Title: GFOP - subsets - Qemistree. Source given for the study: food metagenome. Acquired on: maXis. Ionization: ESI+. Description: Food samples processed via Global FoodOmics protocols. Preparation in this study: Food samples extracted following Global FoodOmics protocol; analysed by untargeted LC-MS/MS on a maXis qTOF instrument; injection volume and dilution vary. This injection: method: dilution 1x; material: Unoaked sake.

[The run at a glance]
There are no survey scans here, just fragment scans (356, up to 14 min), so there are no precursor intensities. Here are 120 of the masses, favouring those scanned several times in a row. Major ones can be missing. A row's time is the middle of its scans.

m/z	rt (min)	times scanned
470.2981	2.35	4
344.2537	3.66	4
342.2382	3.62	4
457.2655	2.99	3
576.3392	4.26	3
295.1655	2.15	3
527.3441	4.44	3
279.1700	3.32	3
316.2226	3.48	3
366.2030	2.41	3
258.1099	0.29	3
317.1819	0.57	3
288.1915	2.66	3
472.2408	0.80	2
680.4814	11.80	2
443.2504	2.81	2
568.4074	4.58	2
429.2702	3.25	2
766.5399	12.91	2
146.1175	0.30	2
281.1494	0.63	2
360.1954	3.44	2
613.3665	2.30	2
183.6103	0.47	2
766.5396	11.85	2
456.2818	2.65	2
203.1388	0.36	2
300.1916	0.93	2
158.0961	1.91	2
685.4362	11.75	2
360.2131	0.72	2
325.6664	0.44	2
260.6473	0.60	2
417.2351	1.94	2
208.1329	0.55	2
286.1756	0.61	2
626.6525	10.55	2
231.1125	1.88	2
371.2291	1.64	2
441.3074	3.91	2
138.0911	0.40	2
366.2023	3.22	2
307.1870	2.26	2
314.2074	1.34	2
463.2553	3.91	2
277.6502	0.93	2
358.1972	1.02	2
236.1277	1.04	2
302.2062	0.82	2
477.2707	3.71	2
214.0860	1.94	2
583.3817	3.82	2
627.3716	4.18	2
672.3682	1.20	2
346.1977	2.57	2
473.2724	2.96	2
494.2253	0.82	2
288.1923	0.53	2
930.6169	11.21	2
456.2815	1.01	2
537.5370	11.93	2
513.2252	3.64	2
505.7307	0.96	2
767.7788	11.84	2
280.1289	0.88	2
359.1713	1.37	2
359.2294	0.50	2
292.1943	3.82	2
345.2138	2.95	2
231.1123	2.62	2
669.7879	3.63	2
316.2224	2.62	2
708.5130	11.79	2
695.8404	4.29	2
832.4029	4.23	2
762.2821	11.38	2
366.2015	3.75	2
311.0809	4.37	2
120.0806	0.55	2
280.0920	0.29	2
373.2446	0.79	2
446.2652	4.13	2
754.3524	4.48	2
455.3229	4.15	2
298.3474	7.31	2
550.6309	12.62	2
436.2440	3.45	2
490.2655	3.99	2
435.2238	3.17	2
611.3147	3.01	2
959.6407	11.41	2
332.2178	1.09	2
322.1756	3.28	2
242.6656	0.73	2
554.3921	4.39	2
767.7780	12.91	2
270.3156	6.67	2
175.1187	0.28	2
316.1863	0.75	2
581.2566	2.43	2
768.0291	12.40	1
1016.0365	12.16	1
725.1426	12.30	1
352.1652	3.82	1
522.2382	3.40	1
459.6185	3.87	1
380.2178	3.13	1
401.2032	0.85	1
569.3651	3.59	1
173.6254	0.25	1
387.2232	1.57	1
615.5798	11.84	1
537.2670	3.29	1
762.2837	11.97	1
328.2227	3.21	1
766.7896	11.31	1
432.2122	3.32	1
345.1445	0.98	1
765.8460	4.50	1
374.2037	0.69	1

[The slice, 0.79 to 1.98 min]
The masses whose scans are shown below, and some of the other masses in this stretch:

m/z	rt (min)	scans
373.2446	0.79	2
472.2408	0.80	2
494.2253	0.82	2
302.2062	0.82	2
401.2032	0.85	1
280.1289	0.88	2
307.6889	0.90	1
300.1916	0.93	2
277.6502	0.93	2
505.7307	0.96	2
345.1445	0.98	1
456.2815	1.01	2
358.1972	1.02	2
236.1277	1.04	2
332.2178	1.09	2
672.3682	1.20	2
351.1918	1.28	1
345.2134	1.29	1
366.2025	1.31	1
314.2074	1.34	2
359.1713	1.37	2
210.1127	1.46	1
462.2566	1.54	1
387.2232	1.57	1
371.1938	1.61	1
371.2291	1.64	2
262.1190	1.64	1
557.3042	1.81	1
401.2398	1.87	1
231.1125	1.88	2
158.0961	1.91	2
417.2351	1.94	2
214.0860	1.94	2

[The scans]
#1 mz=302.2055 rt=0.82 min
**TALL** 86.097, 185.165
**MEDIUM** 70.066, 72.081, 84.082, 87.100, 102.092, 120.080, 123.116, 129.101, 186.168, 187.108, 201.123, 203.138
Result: Ion C14H28N3O4+, likely [M+H]+ of C14H27N3O4; structure open. A better scan would help confirm this.
Peak assignments:
72.081: C4H10N+
84.082: C5H10N+
86.097: C5H12N+
102.092: C5H12NO+
129.101: C6H13N2O+ (C8H15NO3 lost)
185.165: C10H21N2O+ (C4H7NO3 lost)
187.108: C8H15N2O3+ (C6H13NO lost)
201.123: C9H17N2O3+ (C5H11NO lost)
Candidates for C14H27N3O4 [M+H]+, with the chance of each:
0.21 Ile-Val-Ala, CCC(C)C(N)C(=O)NC(C(=O)NC(C)C(=O)O)C(C)C
0.03 Val-Ile-Ala, CCC(C)C(NC(=O)C(N)C(C)C)C(=O)NC(C)C(=O)O
0.03 Leu-Val-Ala, CC(C)CC(N)C(=O)NC(C(=O)NC(C)C(=O)O)C(C)C
0.73 not listed

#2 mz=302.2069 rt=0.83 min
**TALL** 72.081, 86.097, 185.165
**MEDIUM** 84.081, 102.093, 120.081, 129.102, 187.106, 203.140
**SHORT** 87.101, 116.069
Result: [M+H]+ of C14H27N3O4; a weak lead is Ile-Val-Ala, CCC(C)C(N)C(=O)NC(C(=O)NC(C)C(=O)O)C(C)C or something close to it.
Peak assignments:
72.081: C4H10N+
84.081: C5H10N+
86.097: C5H12N+
120.081: C8H10N+
129.102: C6H13N2O+ (C8H15NO3 lost)
185.165: C10H21N2O+ (C4H7NO3 lost)
203.140: C9H19N2O3+ (C5H9NO lost)
Candidates for C14H27N3O4 [M+H]+, with the chance of each:
0.24 Ile-Val-Ala, CCC(C)C(N)C(=O)NC(C(=O)NC(C)C(=O)O)C(C)C
0.04 Val-Ile-Ala, CCC(C)C(NC(=O)C(N)C(C)C)C(=O)NC(C)C(=O)O
0.03 Leu-Val-Ala, CC(C)CC(N)C(=O)NC(C(=O)NC(C)C(=O)O)C(C)C
0.69 not listed

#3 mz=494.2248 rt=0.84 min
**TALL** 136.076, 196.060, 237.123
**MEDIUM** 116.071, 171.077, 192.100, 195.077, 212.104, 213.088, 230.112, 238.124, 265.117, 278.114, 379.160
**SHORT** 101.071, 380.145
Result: Small ions: 171.077 C7H11N2O3+, 136.076 C8H10NO+, 116.071 C5H10NO2+.

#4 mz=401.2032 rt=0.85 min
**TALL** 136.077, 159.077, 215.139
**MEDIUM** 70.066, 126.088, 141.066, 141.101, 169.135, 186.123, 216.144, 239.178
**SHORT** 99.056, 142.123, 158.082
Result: Tentative composition C17H29N4O7+.
Peak assignments:
70.066: C4H8N+
99.056: C4H7N2O+
136.077: C8H10NO+
141.066: C6H9N2O2+
142.123: C8H16NO+
158.082: C7H12NO3+
159.077: C6H11N2O3+
169.135: C9H17N2O+
186.123: C8H16N3O2+
215.139: C10H19N2O3+ (C7H10N2O4 lost)

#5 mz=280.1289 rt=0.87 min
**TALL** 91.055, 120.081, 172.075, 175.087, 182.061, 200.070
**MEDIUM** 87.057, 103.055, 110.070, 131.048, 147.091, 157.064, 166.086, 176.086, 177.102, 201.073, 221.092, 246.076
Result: [M+H]+ of C13H17N3O4; probably asparaginyl-phenylalanine, NC(=O)CC(N)C(=O)NC(Cc1ccccc1)C(=O)O or a near isomer. Class: Carboxylic acids and derivatives.
Peak assignments:
103.055: C8H7+ (C5H11N3O4 lost)
120.081: C8H10N+ (C5H8N2O4 lost)
157.064: C11H9O+ (C2H9N3O3 lost)
166.086: C9H12NO2+ (C4H6N2O2 lost)
172.075: C11H10NO+ (C2H8N2O3 lost)
175.087: C10H11N2O+ (C3H7NO3 lost)
177.102: C10H13N2O+ (C3H5NO3 lost)
182.061: C12H8NO+
200.070: C12H10NO2+
221.092: C11H13N2O3+ (C2H5NO lost)

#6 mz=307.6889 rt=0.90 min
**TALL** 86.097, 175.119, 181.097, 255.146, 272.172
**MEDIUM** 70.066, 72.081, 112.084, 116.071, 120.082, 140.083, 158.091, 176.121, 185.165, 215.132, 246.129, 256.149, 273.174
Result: Small ions: 86.097 C5H12N+, 72.081 C4H10N+.

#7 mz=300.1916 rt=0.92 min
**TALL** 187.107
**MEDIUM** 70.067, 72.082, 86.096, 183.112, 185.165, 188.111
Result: Ion C14H26N3O4+, likely [M+H]+ of C14H25N3O4; structure open.
Peak assignments:
86.096: C5H12N+
185.165: C10H21N2O+ (C4H5NO3 lost)
187.107: C8H15N2O3+ (C6H11NO lost)
Candidates for C14H25N3O4 [M+H]+, with the chance of each:
0.16 Ile-Pro-Ala, CCC(C)C(N)C(=O)N1CCCC1C(=O)NC(C)C(=O)O
0.11 Leu-Pro-Ala, CC(C)CC(N)C(=O)N1CCCC1C(=O)NC(C)C(=O)O
0.73 not listed

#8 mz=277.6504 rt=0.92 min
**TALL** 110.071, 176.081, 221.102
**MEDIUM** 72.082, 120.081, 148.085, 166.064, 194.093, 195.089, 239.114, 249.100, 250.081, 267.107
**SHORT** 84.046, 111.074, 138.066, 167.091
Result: Unassigned.

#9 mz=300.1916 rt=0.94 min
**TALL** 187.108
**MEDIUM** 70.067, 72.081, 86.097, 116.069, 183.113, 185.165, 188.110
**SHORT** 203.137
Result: Ion C14H26N3O4+, likely [M+H]+ of C14H25N3O4; structure open.
Peak assignments:
72.081: C4H10N+
86.097: C5H12N+
183.113: C9H15N2O2+ (C5H11NO2 lost)
185.165: C10H21N2O+ (C4H5NO3 lost)
187.108: C8H15N2O3+ (C6H11NO lost)
Candidates for C14H25N3O4 [M+H]+, with the chance of each:
0.16 Ile-Pro-Ala, CCC(C)C(N)C(=O)N1CCCC1C(=O)NC(C)C(=O)O
0.11 Leu-Pro-Ala, CC(C)CC(N)C(=O)N1CCCC1C(=O)NC(C)C(=O)O
0.73 not listed

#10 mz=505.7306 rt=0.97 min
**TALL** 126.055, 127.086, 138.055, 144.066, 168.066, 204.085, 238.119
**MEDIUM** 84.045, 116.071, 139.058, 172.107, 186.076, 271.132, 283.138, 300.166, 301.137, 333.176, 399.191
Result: Small ions: 168.066 C8H10NO3+, 144.066 C6H10NO3+, 138.055 C7H8NO2+, 126.055 C6H8NO2+, 116.071 C5H10NO2+, 84.045 C4H6NO+.

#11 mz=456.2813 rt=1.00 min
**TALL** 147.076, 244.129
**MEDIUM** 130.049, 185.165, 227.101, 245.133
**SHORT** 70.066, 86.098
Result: Ion formula C21H38N5O6+; adduct and structure open.
Peak assignments:
70.066: C4H8N+
147.076: C5H11N2O3+
185.165: C10H21N2O+
244.129: C10H18N3O4+

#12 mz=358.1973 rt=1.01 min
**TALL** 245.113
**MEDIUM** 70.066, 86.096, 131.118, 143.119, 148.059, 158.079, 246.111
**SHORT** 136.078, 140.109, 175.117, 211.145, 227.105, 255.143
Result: [M+H]+ of C16H27N3O6; a weak lead is Ile-Pro-Glu, CCC(C)C(N)C(=O)N1CCCC1C(=O)NC(CCC(=O)O)C(=O)O or something close to it.
Peak assignments:
70.066: C4H8N+
86.096: C5H12N+
131.118: C6H15N2O+
143.119: C7H15N2O+
211.145: C11H19N2O2+ (C5H9NO4 lost)
245.113: C10H17N2O5+ (C6H11NO lost)
Candidates for C16H27N3O6 [M+H]+, with the chance of each:
0.12 Ile-Pro-Glu, CCC(C)C(N)C(=O)N1CCCC1C(=O)NC(CCC(=O)O)C(=O)O
0.10 Leu-Pro-Glu, CC(C)CC(N)C(=O)N1CCCC1C(=O)NC(CCC(=O)O)C(=O)O
0.78 not listed

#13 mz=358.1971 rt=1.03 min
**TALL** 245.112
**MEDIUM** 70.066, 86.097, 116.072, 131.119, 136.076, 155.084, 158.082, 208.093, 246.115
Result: Ion formula C16H28N3O6+; adduct and structure open. A better scan would help confirm this.

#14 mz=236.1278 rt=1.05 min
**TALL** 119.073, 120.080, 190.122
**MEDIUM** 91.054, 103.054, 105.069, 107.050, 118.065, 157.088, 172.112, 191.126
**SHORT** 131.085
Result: Ion C13H18NO3+, likely [M+H]+ of C13H17NO3; structure open. Class: Carboxylic acids and derivatives.
Peak assignments:
91.054: C7H7+ (C6H11NO3 lost)
103.054: C8H7+ (C5H11NO3 lost)
105.069: C8H9+ (C5H9NO3 lost)
107.050: C7H7O+ (C6H11NO2 lost)
118.065: C8H8N+ (C5H10O3 lost)
119.073: C8H9N+•
120.080: C8H10N+ (C5H8O3 lost)
131.085: C10H11+ (C3H7NO3 lost)
172.112: C12H14N+ (CH2O2 + H2O lost)
190.122: C12H16NO+ (CH2O2 lost)
Candidates for C13H17NO3 [M+H]+, with the chance of each:
0.19 CC(=O)C(C)NC(Cc1ccccc1)C(=O)O (in silico)
0.81 not listed

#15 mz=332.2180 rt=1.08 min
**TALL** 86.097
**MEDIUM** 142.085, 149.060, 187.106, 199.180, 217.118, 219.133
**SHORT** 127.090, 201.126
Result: Tentative composition C15H30N3O5+. The call may need more than this one scan.
Peak assignments:
86.097: C5H12N+
142.085: C7H12NO2+ (C8H18N2O3 lost)
149.060: C9H9O2+
217.118: C9H17N2O4+ (C6H13NO lost)

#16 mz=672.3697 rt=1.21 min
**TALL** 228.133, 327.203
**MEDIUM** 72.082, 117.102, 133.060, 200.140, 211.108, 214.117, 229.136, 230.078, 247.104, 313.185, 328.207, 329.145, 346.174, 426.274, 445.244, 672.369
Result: Small ions: 117.102 C5H13N2O+, 72.082 C4H10N+.

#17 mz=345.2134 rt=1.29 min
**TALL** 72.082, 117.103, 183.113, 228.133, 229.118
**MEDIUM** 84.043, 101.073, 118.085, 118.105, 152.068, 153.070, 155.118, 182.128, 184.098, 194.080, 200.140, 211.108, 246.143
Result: Ion C15H29N4O5+, likely [M+H]+ of C15H28N4O5; structure open.
Peak assignments:
117.103: C5H13N2O+
155.118: C8H15N2O+ (C7H14N2O4 lost)
182.128: C9H16N3O+ (C6H13NO4 lost)
183.113: C9H15N2O2+ (C6H14N2O3 lost)
200.140: C9H18N3O2+ (C6H11NO3 lost)
211.108: C10H15N2O3+ (C5H14N2O2 lost)
229.118: C10H17N2O4+ (C5H12N2O lost)
Candidates for C15H28N4O5 [M+H]+, with the chance of each:
0.46 Val-Gln-Val, CC(C)C(N)C(=O)NC(CCC(N)=O)C(=O)NC(C(=O)O)C(C)C
0.54 not listed

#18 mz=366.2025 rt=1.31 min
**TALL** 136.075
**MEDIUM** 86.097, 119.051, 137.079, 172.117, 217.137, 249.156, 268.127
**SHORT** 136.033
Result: [M+H]+ of C18H27N3O5; a weak lead is Tyr-Leu-Ala, CC(C)CC(NC(=O)C(N)Cc1ccc(O)cc1)C(=O)NC(C)C(=O)O or something close to it.
Peak assignments:
86.097: C5H12N+
136.075: C8H10NO+
Candidates for C18H27N3O5 [M+H]+, with the chance of each:
0.08 Tyr-Leu-Ala, CC(C)CC(NC(=O)C(N)Cc1ccc(O)cc1)C(=O)NC(C)C(=O)O
0.03 Tyr-Ile-Ala, CCC(C)C(NC(=O)C(N)Cc1ccc(O)cc1)C(=O)NC(C)C(=O)O
0.89 not listed

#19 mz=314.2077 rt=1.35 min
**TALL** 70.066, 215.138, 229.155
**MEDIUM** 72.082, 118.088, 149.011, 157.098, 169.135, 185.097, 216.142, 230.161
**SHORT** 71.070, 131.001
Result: Tentative composition C15H28N3O4+. The call may need more than this one scan.

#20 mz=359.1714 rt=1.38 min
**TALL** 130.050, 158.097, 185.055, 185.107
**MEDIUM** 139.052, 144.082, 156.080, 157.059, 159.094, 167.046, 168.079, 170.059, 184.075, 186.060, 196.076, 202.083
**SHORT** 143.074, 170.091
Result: Ion C18H23N4O4+, likely [M+H]+ of C18H22N4O4; structure open. Class: Carboxylic acids and derivatives.
Peak assignments:
130.050: C5H8NO3+
144.082: C10H10N+
156.080: C11H10N+
158.097: C11H12N+
167.046: C7H7N2O3+ (C11H16N2O lost)
168.079: C9H12O3+•
185.055: C7H9N2O4+ (C11H14N2 lost)
185.107: C12H13N2+ (C6H10N2O4 lost)
196.076: C13H10NO+ (C5H13N3O3 lost)
202.083: C7H12N3O4+ (C11H11N lost)
Candidates for C18H22N4O4 [M+H]+, with the chance of each:
0.18 CC1NC(C(=O)NC(CCC(N)=O)C(=O)O)Cc2c1[nH]c1ccccc21 (in silico)
0.82 not listed

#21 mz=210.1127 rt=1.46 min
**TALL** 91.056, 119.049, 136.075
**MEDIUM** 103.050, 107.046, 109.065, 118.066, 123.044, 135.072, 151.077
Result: Best structure, with high confidence: Tyrosine ethyl ester, CCOC(=O)C(N)Cc1ccc(O)cc1 (C11H15NO3, [M+H]+). Class: Carboxylic acids and derivatives.
Peak assignments:
109.065: C7H9O+ from *Cc1ccc(O)cc1
118.066: C8H8N+ (C3H8O3 lost)
119.049: C8H7O+ (C3H9NO2 lost)
123.044: C7H7O2+ (C4H9NO lost)
136.075: C8H10NO+ tyrosine immonium
Candidates for C11H15NO3 [M+H]+, with the chance of each:
0.93 Tyrosine ethyl ester, CCOC(=O)C(N)Cc1ccc(O)cc1
0.07 not listed

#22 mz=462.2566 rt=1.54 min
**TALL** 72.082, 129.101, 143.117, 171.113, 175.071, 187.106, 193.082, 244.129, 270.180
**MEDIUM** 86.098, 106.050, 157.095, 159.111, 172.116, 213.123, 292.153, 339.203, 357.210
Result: Small ions: 171.113 C8H15N2O2+, 106.050 C3H8NO3+.

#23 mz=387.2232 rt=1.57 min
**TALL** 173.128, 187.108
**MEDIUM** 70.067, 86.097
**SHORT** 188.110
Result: Ion C17H31N4O6+, likely [M+H]+ of C17H30N4O6; structure open.
Peak assignments:
86.097: C5H12N+
173.128: C8H17N2O2+
187.108: C8H15N2O3+
Candidates for C17H30N4O6 [M+H]+, with the chance of each:
0.21 CC(NC(=O)C1CCCN1C(=O)C(NC(=O)C(N)C(C)O)C(C)C)C(=O)O (in silico)
0.79 not listed

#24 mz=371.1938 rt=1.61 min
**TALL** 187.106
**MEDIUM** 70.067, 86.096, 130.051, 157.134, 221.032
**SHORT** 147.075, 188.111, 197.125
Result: Small ions: 157.134 C8H17N2O+, 86.096 C5H12N+.

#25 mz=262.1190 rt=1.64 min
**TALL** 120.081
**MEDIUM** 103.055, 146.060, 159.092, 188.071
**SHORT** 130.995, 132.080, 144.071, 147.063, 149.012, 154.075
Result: Ion C13H16N3O3+, likely [M+H]+ of C13H15N3O3; structure open. Class: Carboxylic acids and derivatives.
Peak assignments:
103.055: C8H7+ (C5H9N3O3 lost)
120.081: C8H10N+ (C5H6N2O3 lost)
146.060: C9H8NO+ (C4H8N2O2 lost)
159.092: C10H11N2+ (C3H5NO3 lost)
188.071: C11H10NO2+ (C2H6N2O lost)
Candidates for C13H15N3O3 [M+H]+, with the chance of each:
0.36 Glycyl-tryptophan, NCC(=O)NC(Cc1c[nH]c2ccccc12)C(=O)O
0.64 not listed

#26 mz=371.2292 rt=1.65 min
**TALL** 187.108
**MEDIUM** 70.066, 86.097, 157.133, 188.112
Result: Ion C17H31N4O5+, likely [M+H]+ of C17H30N4O5; structure open. Class: Polypeptides.
Peak assignments:
70.066: C4H8N+
86.097: C5H12N+
157.133: C8H17N2O+
187.108: C8H15N2O3+ (C9H16N2O2 lost)

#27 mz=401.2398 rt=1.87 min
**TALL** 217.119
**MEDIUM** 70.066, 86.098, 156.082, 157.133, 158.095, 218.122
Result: Ion C18H33N4O6+, likely [M+H]+ of C18H32N4O6; structure open. Class: Polypeptides.
Peak assignments:
157.133: C8H17N2O+
217.119: C9H17N2O4+ (C9H16N2O2 lost)

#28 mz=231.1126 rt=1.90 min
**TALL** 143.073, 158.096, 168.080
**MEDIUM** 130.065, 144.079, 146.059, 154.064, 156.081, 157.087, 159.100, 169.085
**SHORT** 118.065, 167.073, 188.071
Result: Putatively Tetrahydroharman-3-carboxylic acid (C13H14N2O2, [M+H]+): CC1NC(C(=O)O)Cc2c1[nH]c1ccccc21. (Alkaloids and derivatives > Harmala alkaloids).
Peak assignments:
118.065: C8H8N+ (C5H7NO2 lost)
130.065: C9H8N+ indolylmethyl (quinolinium)
143.073: C10H9N+•
156.081: C11H10N+ (C2H5NO2 lost)
158.096: C11H12N+ (C2H3NO2 lost)
168.080: C12H10N+ (CH5NO2 lost)
188.071: C11H10NO2+ (C2H5N lost)

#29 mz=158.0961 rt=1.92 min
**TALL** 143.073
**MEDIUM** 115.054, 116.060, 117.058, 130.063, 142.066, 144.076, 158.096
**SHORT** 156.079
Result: Ion formula C11H12N+; adduct and structure open. May be an in-source fragment.
Peak assignments:
115.054: C9H7+ (C2H5N lost)
142.066: C10H8N+ (CH4 lost)
143.073: C10H9N+•
158.096: C11H12N+ precursor

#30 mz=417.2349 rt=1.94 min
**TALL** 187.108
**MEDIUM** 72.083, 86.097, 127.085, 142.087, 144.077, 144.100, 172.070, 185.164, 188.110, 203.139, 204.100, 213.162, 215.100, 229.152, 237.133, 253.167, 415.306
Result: Small ions: 142.087 C7H12NO2+, 86.097 C5H12N+.

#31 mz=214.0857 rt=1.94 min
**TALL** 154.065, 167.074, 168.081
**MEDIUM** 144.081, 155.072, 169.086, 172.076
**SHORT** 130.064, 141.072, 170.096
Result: Comes out with scan 28, and together they fit one molecule, C13H14N2O2, as [M+H]+ there and [M+H-NH3]+ here. That would make the ion C13H12NO2+.
Peak assignments:
144.081: C10H10N+ (C3H2O2 lost)
154.065: C11H8N+ (C2H4O2 lost)
167.074: C12H9N+•
168.081: C12H10N+ (CH2O2 lost)
170.096: C12H12N+ (CO2 lost)
172.076: C11H10NO+ (C2H2O lost)
Candidates for C13H11NO2 [M+H]+, with the chance of each:
0.07 5-(1H-indol-3-yl)penta-2,4-dienoic acid, O=C(O)C=CC=Cc1c[nH]c2ccccc12
0.05 2-(3H-pyrrolo[1,2-a]indol-3-yl)acetic acid, O=C(O)CC1C=Cn2c1cc1ccccc12
0.88 not listed

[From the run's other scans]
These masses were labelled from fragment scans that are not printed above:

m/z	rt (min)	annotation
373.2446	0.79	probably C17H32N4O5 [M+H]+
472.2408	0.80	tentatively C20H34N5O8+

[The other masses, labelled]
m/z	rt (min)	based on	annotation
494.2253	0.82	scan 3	unassigned
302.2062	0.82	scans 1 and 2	tentatively Ile-Val-Ala or an isomer, C14H27N3O4 [M+H]+
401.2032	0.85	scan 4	tentatively C17H29N4O7+
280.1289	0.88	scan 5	likely asparaginyl-phenylalanine or an isomer, C13H17N3O4 [M+H]+
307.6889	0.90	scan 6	unassigned
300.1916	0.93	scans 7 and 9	probably C14H25N3O4 [M+H]+
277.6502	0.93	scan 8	unassigned
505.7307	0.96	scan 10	unassigned
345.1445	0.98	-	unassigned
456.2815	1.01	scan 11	C21H38N5O6+
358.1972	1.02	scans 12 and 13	tentatively Ile-Pro-Glu or an isomer, C16H27N3O6 [M+H]+
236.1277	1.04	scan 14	probably C13H17NO3 [M+H]+
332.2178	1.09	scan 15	tentatively C15H30N3O5+
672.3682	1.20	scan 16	unassigned
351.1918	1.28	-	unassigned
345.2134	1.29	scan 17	probably C15H28N4O5 [M+H]+
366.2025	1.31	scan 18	tentatively Tyr-Leu-Ala or an isomer, C18H27N3O5 [M+H]+
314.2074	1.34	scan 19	tentatively C15H28N3O4+
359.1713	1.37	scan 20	probably C18H22N4O4 [M+H]+
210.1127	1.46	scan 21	Tyrosine ethyl ester, C11H15NO3 [M+H]+
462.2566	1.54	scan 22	unassigned
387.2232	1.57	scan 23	probably C17H30N4O6 [M+H]+
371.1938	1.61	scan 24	unassigned
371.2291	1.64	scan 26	probably C17H30N4O5 [M+H]+
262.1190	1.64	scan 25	probably C13H15N3O3 [M+H]+
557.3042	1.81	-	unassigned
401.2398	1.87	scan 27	probably C18H32N4O6 [M+H]+
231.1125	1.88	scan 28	putatively Tetrahydroharman-3-carboxylic acid, C13H14N2O2 [M+H]+
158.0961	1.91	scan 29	probably C11H12N+
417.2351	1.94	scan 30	unassigned
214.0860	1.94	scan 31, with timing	probably [M+H-NH3]+ of the molecule that gives 231.1125 (putatively Tetrahydroharman-3-carboxylic acid)

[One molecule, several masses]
- At 1.88 min, 2 masses probably come from one molecule, putatively Tetrahydroharman-3-carboxylic acid (C13H14N2O2): 231.1125 [M+H]+ and 214.0860 [M+H-NH3]+.